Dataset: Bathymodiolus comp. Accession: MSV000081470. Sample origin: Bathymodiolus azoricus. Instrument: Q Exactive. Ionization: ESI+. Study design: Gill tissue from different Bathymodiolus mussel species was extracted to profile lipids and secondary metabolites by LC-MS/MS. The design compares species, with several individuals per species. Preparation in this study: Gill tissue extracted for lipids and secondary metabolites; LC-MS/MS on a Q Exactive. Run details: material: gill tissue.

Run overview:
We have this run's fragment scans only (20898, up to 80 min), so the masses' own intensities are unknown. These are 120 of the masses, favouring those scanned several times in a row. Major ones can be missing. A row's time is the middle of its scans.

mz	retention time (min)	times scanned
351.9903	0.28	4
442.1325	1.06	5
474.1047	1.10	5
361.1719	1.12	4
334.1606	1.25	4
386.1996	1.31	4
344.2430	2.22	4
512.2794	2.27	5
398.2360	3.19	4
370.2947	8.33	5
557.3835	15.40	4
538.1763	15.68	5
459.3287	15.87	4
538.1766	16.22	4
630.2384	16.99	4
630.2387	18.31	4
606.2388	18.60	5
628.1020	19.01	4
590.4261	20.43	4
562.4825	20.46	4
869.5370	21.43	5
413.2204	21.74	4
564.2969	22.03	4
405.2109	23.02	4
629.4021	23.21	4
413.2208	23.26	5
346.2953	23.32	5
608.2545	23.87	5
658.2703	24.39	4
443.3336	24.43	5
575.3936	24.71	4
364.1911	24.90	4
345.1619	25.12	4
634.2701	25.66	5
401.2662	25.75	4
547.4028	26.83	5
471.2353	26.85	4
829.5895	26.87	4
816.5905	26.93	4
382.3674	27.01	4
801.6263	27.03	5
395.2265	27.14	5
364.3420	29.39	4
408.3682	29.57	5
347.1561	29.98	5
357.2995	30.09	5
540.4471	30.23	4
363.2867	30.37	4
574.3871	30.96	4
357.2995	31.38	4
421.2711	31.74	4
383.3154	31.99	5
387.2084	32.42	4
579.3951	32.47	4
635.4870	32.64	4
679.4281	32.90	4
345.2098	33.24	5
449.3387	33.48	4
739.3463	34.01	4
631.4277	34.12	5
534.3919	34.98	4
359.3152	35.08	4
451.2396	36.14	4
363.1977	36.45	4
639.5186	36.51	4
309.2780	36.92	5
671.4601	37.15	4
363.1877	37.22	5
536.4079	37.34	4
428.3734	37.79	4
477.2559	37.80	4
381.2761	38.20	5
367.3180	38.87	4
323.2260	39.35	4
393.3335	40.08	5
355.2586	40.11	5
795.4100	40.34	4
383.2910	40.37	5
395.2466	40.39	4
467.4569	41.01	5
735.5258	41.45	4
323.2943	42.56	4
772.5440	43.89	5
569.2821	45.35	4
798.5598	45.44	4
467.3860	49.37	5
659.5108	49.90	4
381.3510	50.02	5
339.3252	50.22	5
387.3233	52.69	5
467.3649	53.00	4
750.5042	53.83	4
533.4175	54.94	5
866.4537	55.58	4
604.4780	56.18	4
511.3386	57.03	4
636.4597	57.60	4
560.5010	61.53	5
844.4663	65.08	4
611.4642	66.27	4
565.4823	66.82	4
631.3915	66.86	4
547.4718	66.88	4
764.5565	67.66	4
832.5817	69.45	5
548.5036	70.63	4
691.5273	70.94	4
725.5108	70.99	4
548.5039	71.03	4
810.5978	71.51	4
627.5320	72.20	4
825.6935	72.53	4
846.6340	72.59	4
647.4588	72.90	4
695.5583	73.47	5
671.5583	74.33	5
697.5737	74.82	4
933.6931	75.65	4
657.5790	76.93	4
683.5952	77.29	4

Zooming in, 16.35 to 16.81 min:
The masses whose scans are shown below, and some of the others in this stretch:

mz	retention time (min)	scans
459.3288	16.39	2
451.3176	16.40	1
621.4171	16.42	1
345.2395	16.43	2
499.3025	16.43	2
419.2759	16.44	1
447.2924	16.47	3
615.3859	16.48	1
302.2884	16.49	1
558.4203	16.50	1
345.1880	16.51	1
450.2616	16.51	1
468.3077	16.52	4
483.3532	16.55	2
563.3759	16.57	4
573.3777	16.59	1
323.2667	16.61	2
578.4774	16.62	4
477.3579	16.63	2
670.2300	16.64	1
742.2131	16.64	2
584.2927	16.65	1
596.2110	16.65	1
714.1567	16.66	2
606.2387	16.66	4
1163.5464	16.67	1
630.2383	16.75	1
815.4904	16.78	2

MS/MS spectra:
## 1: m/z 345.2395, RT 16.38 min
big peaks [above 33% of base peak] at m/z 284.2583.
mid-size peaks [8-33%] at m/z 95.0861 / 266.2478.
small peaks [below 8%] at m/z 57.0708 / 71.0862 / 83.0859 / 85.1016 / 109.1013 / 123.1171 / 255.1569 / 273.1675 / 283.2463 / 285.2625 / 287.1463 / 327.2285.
By mass alone: 95.0861 C7H11+, 71.0862 C5H11+.

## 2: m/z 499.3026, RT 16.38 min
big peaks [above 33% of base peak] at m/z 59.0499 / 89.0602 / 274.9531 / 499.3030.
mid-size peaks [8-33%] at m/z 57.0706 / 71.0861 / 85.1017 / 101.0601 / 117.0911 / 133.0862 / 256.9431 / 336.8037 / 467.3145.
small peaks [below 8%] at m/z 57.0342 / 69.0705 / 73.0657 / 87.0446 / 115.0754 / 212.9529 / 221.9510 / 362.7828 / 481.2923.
By mass alone: 133.0862 C6H13O3+, 117.0911 C6H13O2+, 115.0754 C6H11O2+, 101.0601 C5H9O2+, 89.0602 C4H9O2+, 87.0446 C4H7O2+, 85.1017 C6H13+, 71.0861 C5H11+, 59.0499 C3H7O+, 57.0706 C4H9+, 57.0342 C3H5O+. Commonly read as 89.0602 (polyethylene glycol unit), though other structures fit.

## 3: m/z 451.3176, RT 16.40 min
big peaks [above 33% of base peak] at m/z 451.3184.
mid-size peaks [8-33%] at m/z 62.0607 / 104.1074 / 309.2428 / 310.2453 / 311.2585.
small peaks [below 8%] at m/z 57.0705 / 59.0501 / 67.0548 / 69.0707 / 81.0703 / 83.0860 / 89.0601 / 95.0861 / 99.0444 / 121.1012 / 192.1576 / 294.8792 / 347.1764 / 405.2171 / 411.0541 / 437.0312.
By mass alone: 121.1012 C9H13+, 104.1074 C5H14NO+, 99.0444 C5H7O2+, 95.0861 C7H11+, 89.0601 C4H9O2+, 83.0860 C6H11+, 81.0703 C6H9+, 69.0707 C5H9+, 67.0548 C5H7+, 62.0607 C2H8NO+, 57.0705 C4H9+. Commonly read as 104.1074 (choline), 89.0601 (polyethylene glycol unit), though other structures fit.

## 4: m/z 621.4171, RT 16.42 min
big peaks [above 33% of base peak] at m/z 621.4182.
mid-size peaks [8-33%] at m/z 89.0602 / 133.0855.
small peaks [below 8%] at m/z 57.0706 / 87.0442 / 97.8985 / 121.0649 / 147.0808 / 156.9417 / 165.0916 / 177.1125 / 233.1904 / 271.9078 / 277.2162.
[M+Na]+ of C30H62O11; a weak lead is CC(O)COC(C)COC(C)COC(C)COC(C)COCC(C)OCC(C)OCC(C)OCC(C)OCC(C)O or something close to it. Estimated probability 0.52. Likely class: Organooxygen compounds. This ion alone may not settle the call.
Peaks:
- 621.4182 C30H62NaO11+ precursor
- 277.2162 C18H29O2+
- 233.1904 C16H25O+
- 177.1125 C8H17O4+
- 165.0916 C10H13O2+
- 147.0808 C10H11O+
- 133.0855 C6H13O3+
- 121.0649 C8H9O+
- 89.0602 C4H9O2+
- 87.0442 C4H7O2+
- 57.0706 C4H9+

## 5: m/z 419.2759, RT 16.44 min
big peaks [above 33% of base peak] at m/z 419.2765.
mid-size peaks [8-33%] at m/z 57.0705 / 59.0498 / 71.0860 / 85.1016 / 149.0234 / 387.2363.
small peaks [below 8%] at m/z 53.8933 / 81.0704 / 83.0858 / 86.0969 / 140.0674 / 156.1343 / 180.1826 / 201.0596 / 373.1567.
By mass alone: 86.0969 C5H12N+, 85.1016 C6H13+, 83.0858 C6H11+, 81.0704 C6H9+, 71.0860 C5H11+, 59.0498 C3H7O+, 57.0705 C4H9+.

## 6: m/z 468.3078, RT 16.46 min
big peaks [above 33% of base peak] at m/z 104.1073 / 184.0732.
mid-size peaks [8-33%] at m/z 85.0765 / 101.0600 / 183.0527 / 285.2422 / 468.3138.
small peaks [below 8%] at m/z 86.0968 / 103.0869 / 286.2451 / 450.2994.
Lipid: LPC 14:0 (C22H46NO7P, [M+H]+).
Peaks:
- 468.3138 C22H47NO7P+ precursor
- 450.2994 C22H45NO6P+ (H2O lost)
- 285.2422 C17H33O3+
- 184.0732 C5H15NO4P+
- 183.0527 C8H9NO4+•
- 104.1073 C5H14NO+
- 101.0600 C5H9O2+
- 86.0968 C5H12N+

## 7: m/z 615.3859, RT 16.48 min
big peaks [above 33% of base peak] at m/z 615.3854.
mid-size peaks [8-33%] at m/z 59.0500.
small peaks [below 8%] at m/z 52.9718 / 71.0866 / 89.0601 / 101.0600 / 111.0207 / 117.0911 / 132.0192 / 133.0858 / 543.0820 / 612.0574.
Best ion formula, uncertain: C34H56NaO8+. Estimated probability 0.66.
Peaks:
- 615.3854 C34H56NaO8+ precursor
- 117.0911 C6H13O2+
- 101.0600 C5H9O2+
- 71.0866 C5H11+
- 59.0500 C3H7O+

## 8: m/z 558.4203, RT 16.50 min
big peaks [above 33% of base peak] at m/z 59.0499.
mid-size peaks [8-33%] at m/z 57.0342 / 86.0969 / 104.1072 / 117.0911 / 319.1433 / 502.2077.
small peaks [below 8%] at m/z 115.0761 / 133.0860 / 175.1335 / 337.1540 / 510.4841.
[M+NH4]+ of C27H56O10; best candidate, uncertain: PPG (9), CC(O)COC(C)COC(C)COC(C)COC(C)COC(C)COC(C)COC(C)COC(C)CO. Estimated probability 0.56. Likely class: Organooxygen compounds.
Peaks:
- 175.1335 C9H19O3+
- 117.0911 C6H13O2+
- 59.0499 C3H7O+
- 57.0342 C3H5O+
Structure candidates for C27H56O10 [M+NH4]+, most likely first:
- PPG (9), CC(O)COC(C)COC(C)COC(C)COC(C)COC(C)COC(C)COC(C)COC(C)CO: 56%
- none of these: 44%

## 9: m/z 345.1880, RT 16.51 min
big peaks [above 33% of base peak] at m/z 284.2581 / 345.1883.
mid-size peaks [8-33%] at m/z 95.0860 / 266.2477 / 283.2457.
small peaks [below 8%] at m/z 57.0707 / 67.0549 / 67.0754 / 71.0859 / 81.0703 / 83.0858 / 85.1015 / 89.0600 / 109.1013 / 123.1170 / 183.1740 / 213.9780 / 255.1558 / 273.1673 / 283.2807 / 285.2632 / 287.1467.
By mass alone: 109.1013 C8H13+, 95.0860 C7H11+, 85.1015 C6H13+, 81.0703 C6H9+, 71.0859 C5H11+, 57.0707 C4H9+.

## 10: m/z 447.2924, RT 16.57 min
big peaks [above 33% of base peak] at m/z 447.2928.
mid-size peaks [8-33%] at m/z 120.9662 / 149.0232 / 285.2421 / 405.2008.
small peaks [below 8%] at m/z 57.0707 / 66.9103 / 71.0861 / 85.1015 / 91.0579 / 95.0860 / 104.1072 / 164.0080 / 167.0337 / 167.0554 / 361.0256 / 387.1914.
The ion is C21H44NaO8+. This ion alone may not settle the call.

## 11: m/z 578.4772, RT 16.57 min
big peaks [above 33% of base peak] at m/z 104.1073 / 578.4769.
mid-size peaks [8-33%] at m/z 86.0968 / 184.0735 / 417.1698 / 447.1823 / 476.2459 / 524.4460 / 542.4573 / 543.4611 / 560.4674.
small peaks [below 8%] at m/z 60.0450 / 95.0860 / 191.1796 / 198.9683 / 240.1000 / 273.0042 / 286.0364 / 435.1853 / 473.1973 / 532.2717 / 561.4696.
Best ion formula, uncertain: C35H64NO5+. Estimated probability 0.69.
Peaks:
- 578.4769 C35H64NO5+ precursor
- 560.4674 C35H62NO4+ (H2O lost)
- 542.4573 C35H60NO3+ (2 H2O lost)
- 524.4460 C35H58NO2+ (3 H2O lost)
- 191.1796 C14H23+
- 104.1073 C5H14NO+
- 95.0860 C7H11+
- 86.0968 C5H12N+
- 60.0450 C2H6NO+
Structure candidates for C35H63NO5 [M+H]+, most likely first:
- 35-Amino-30,31,32,33,34-bacteriohopanepentol, CC(C(O)C(O)C(O)C(O)C(O)CN)C1CCC2(C)C1CCC1(C)C2CCC2C3(C)CCCC(C)(C)C3CCC21C: 7%
- CC1(C)CCCC2(C)C1CCC1(C)C2CCC2C3(C)CCC(C(CO)CC(O)C(O)C(O)C(O)CN)C3CCC21C: 4%
- none of these: 89%

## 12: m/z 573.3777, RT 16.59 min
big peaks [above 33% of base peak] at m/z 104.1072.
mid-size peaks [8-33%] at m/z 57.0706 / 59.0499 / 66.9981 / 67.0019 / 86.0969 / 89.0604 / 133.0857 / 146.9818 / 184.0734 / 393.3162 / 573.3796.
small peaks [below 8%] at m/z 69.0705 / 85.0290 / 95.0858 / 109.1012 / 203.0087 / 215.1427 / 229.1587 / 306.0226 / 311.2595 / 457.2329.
Precursor loses C6H12O6 to 393.3162. By mass alone: 109.1012 C8H13+, 104.1072 C5H14NO+, 95.0858 C7H11+, 89.0604 C4H9O2+, 86.0969 C5H12N+, 69.0705 C5H9+, 59.0499 C3H7O+, 57.0706 C4H9+. Commonly read as 104.1072 (choline), 89.0604 (polyethylene glycol unit), though other structures fit.

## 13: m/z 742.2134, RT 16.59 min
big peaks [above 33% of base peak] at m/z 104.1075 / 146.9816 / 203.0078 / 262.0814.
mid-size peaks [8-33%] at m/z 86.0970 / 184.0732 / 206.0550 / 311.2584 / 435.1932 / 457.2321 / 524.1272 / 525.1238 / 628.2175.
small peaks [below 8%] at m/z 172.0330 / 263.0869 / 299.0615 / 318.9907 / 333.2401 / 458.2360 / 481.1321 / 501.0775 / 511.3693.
By mass alone: 104.1075 C5H14NO+, 86.0970 C5H12N+. Commonly read as 104.1075 (choline), though other structures fit.

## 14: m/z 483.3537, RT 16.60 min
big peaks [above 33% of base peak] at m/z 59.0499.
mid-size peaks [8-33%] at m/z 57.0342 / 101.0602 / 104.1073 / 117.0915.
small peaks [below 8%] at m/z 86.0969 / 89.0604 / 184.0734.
The ion is C24H51O9+. Estimated probability 0.91. Likely class: Organooxygen compounds.
Peaks:
- 117.0915 C6H13O2+
- 101.0602 C5H9O2+
- 89.0604 C4H9O2+
- 59.0499 C3H7O+
- 57.0342 C3H5O+

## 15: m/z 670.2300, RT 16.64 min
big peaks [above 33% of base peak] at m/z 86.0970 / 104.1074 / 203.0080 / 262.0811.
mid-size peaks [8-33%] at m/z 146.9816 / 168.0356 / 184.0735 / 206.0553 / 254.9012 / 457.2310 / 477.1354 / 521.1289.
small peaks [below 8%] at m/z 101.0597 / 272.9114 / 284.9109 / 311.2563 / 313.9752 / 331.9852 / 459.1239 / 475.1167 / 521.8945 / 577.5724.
By mass alone: 104.1074 C5H14NO+, 86.0970 C5H12N+. Commonly read as 104.1074 (choline), though other structures fit.

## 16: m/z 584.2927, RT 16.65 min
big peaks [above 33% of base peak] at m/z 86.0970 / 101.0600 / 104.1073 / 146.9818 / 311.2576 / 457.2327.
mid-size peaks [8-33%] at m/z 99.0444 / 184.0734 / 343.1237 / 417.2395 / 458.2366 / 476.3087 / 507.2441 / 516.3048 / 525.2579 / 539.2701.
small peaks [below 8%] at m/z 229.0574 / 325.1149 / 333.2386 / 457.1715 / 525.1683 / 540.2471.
By mass alone: 104.1073 C5H14NO+, 101.0600 C5H9O2+, 99.0444 C5H7O2+, 86.0970 C5H12N+. Commonly read as 104.1073 (choline), though other structures fit.

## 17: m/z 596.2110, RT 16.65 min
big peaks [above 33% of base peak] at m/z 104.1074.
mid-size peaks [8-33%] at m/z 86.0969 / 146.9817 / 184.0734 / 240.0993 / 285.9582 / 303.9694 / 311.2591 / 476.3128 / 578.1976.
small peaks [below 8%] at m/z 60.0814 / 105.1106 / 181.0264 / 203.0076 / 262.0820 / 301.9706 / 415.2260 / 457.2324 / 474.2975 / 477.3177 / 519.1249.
By mass alone: 104.1074 C5H14NO+, 86.0969 C5H12N+. Commonly read as 104.1074 (choline), though other structures fit.

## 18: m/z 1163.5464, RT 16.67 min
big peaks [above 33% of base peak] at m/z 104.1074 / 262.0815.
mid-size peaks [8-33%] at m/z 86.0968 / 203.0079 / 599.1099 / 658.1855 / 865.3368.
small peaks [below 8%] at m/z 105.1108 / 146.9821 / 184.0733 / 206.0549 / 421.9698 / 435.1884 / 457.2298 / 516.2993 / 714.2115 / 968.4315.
By mass alone: 104.1074 C5H14NO+, 86.0968 C5H12N+. Commonly read as 104.1074 (choline), though other structures fit.

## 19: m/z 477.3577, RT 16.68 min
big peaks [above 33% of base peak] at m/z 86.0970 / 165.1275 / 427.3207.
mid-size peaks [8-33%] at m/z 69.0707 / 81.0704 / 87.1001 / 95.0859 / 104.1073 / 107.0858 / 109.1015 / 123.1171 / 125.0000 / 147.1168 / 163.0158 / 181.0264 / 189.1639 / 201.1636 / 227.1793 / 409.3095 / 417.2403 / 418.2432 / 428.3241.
By mass alone: 147.1168 C11H15+, 123.1171 C9H15+, 109.1015 C8H13+, 107.0858 C8H11+, 104.1073 C5H14NO+, 95.0859 C7H11+, 86.0970 C5H12N+, 81.0704 C6H9+, 69.0707 C5H9+.

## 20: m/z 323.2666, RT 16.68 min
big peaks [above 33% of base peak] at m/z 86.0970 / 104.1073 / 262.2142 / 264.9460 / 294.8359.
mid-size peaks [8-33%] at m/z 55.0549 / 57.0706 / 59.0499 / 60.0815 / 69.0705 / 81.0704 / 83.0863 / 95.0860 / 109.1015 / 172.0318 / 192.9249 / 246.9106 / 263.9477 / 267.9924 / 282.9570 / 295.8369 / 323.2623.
By mass alone: 109.1015 C8H13+, 104.1073 C5H14NO+, 95.0860 C7H11+, 86.0970 C5H12N+, 83.0863 C6H11+, 81.0704 C6H9+, 69.0705 C5H9+, 60.0815 C3H10N+, 59.0499 C3H7O+, 57.0706 C4H9+, 55.0549 C4H7+. Commonly read as 104.1073 (choline), 86.0970 (leucine or isoleucine immonium), though other structures fit.

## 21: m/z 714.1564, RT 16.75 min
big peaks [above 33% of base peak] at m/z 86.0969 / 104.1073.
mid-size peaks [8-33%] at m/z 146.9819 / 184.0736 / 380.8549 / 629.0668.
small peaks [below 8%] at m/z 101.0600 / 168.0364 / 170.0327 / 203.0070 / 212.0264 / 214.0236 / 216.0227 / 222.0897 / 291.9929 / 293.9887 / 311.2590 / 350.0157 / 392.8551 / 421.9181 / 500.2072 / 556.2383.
By mass alone: 104.1073 C5H14NO+, 86.0969 C5H12N+. Commonly read as 104.1073 (choline), though other structures fit.

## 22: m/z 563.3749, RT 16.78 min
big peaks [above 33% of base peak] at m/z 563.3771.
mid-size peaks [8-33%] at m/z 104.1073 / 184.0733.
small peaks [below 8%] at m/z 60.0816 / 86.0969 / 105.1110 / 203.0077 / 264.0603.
By mass alone: 104.1073 C5H14NO+, 86.0969 C5H12N+. Commonly read as 104.1073 (choline), though other structures fit.

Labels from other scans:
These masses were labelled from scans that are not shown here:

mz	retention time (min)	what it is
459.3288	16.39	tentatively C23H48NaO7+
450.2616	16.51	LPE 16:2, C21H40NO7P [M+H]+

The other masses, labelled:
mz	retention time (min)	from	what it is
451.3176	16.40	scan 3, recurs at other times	unknown (perhaps background, or a peak's tail)
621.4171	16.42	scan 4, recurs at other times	tentatively CC(O)COC(C)COC(C)COC(C)COC(C)COCC(C)OCC(C)OCC(C)OCC(C)OCC(C)O or an isomer, C30H62O11 [M+Na]+, usually a lab contaminant (perhaps background, or a peak's tail)
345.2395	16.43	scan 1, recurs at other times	unknown (perhaps background, or a peak's tail)
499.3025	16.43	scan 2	unknown
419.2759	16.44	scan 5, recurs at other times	unknown (perhaps background, or a peak's tail)
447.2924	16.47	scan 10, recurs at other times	probably C21H44NaO8+ (perhaps background, or a peak's tail)
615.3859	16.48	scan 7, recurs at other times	tentatively C34H56NaO8+ (perhaps background, or a peak's tail)
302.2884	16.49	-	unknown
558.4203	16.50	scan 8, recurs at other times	tentatively PPG (9), C27H56O10 [M+NH4]+, usually a lab contaminant (perhaps background, or a peak's tail)
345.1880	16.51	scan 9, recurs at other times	unknown (perhaps background, or a peak's tail)
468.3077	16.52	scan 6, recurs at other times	LPC 14:0, C22H46NO7P [M+H]+ (perhaps background, or a peak's tail)
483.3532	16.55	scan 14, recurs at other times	C24H51O9+ (perhaps background, or a peak's tail)
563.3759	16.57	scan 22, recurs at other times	unknown (perhaps background, or a peak's tail)
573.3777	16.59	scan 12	unknown
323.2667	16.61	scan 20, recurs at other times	unknown (perhaps background, or a peak's tail)
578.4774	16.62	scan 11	tentatively C35H64NO5+
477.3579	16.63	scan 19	unknown
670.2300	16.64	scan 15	unknown
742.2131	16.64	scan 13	unknown
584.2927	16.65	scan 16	unknown
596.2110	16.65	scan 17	unknown
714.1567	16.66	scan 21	unknown
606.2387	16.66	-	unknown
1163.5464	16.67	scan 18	unknown
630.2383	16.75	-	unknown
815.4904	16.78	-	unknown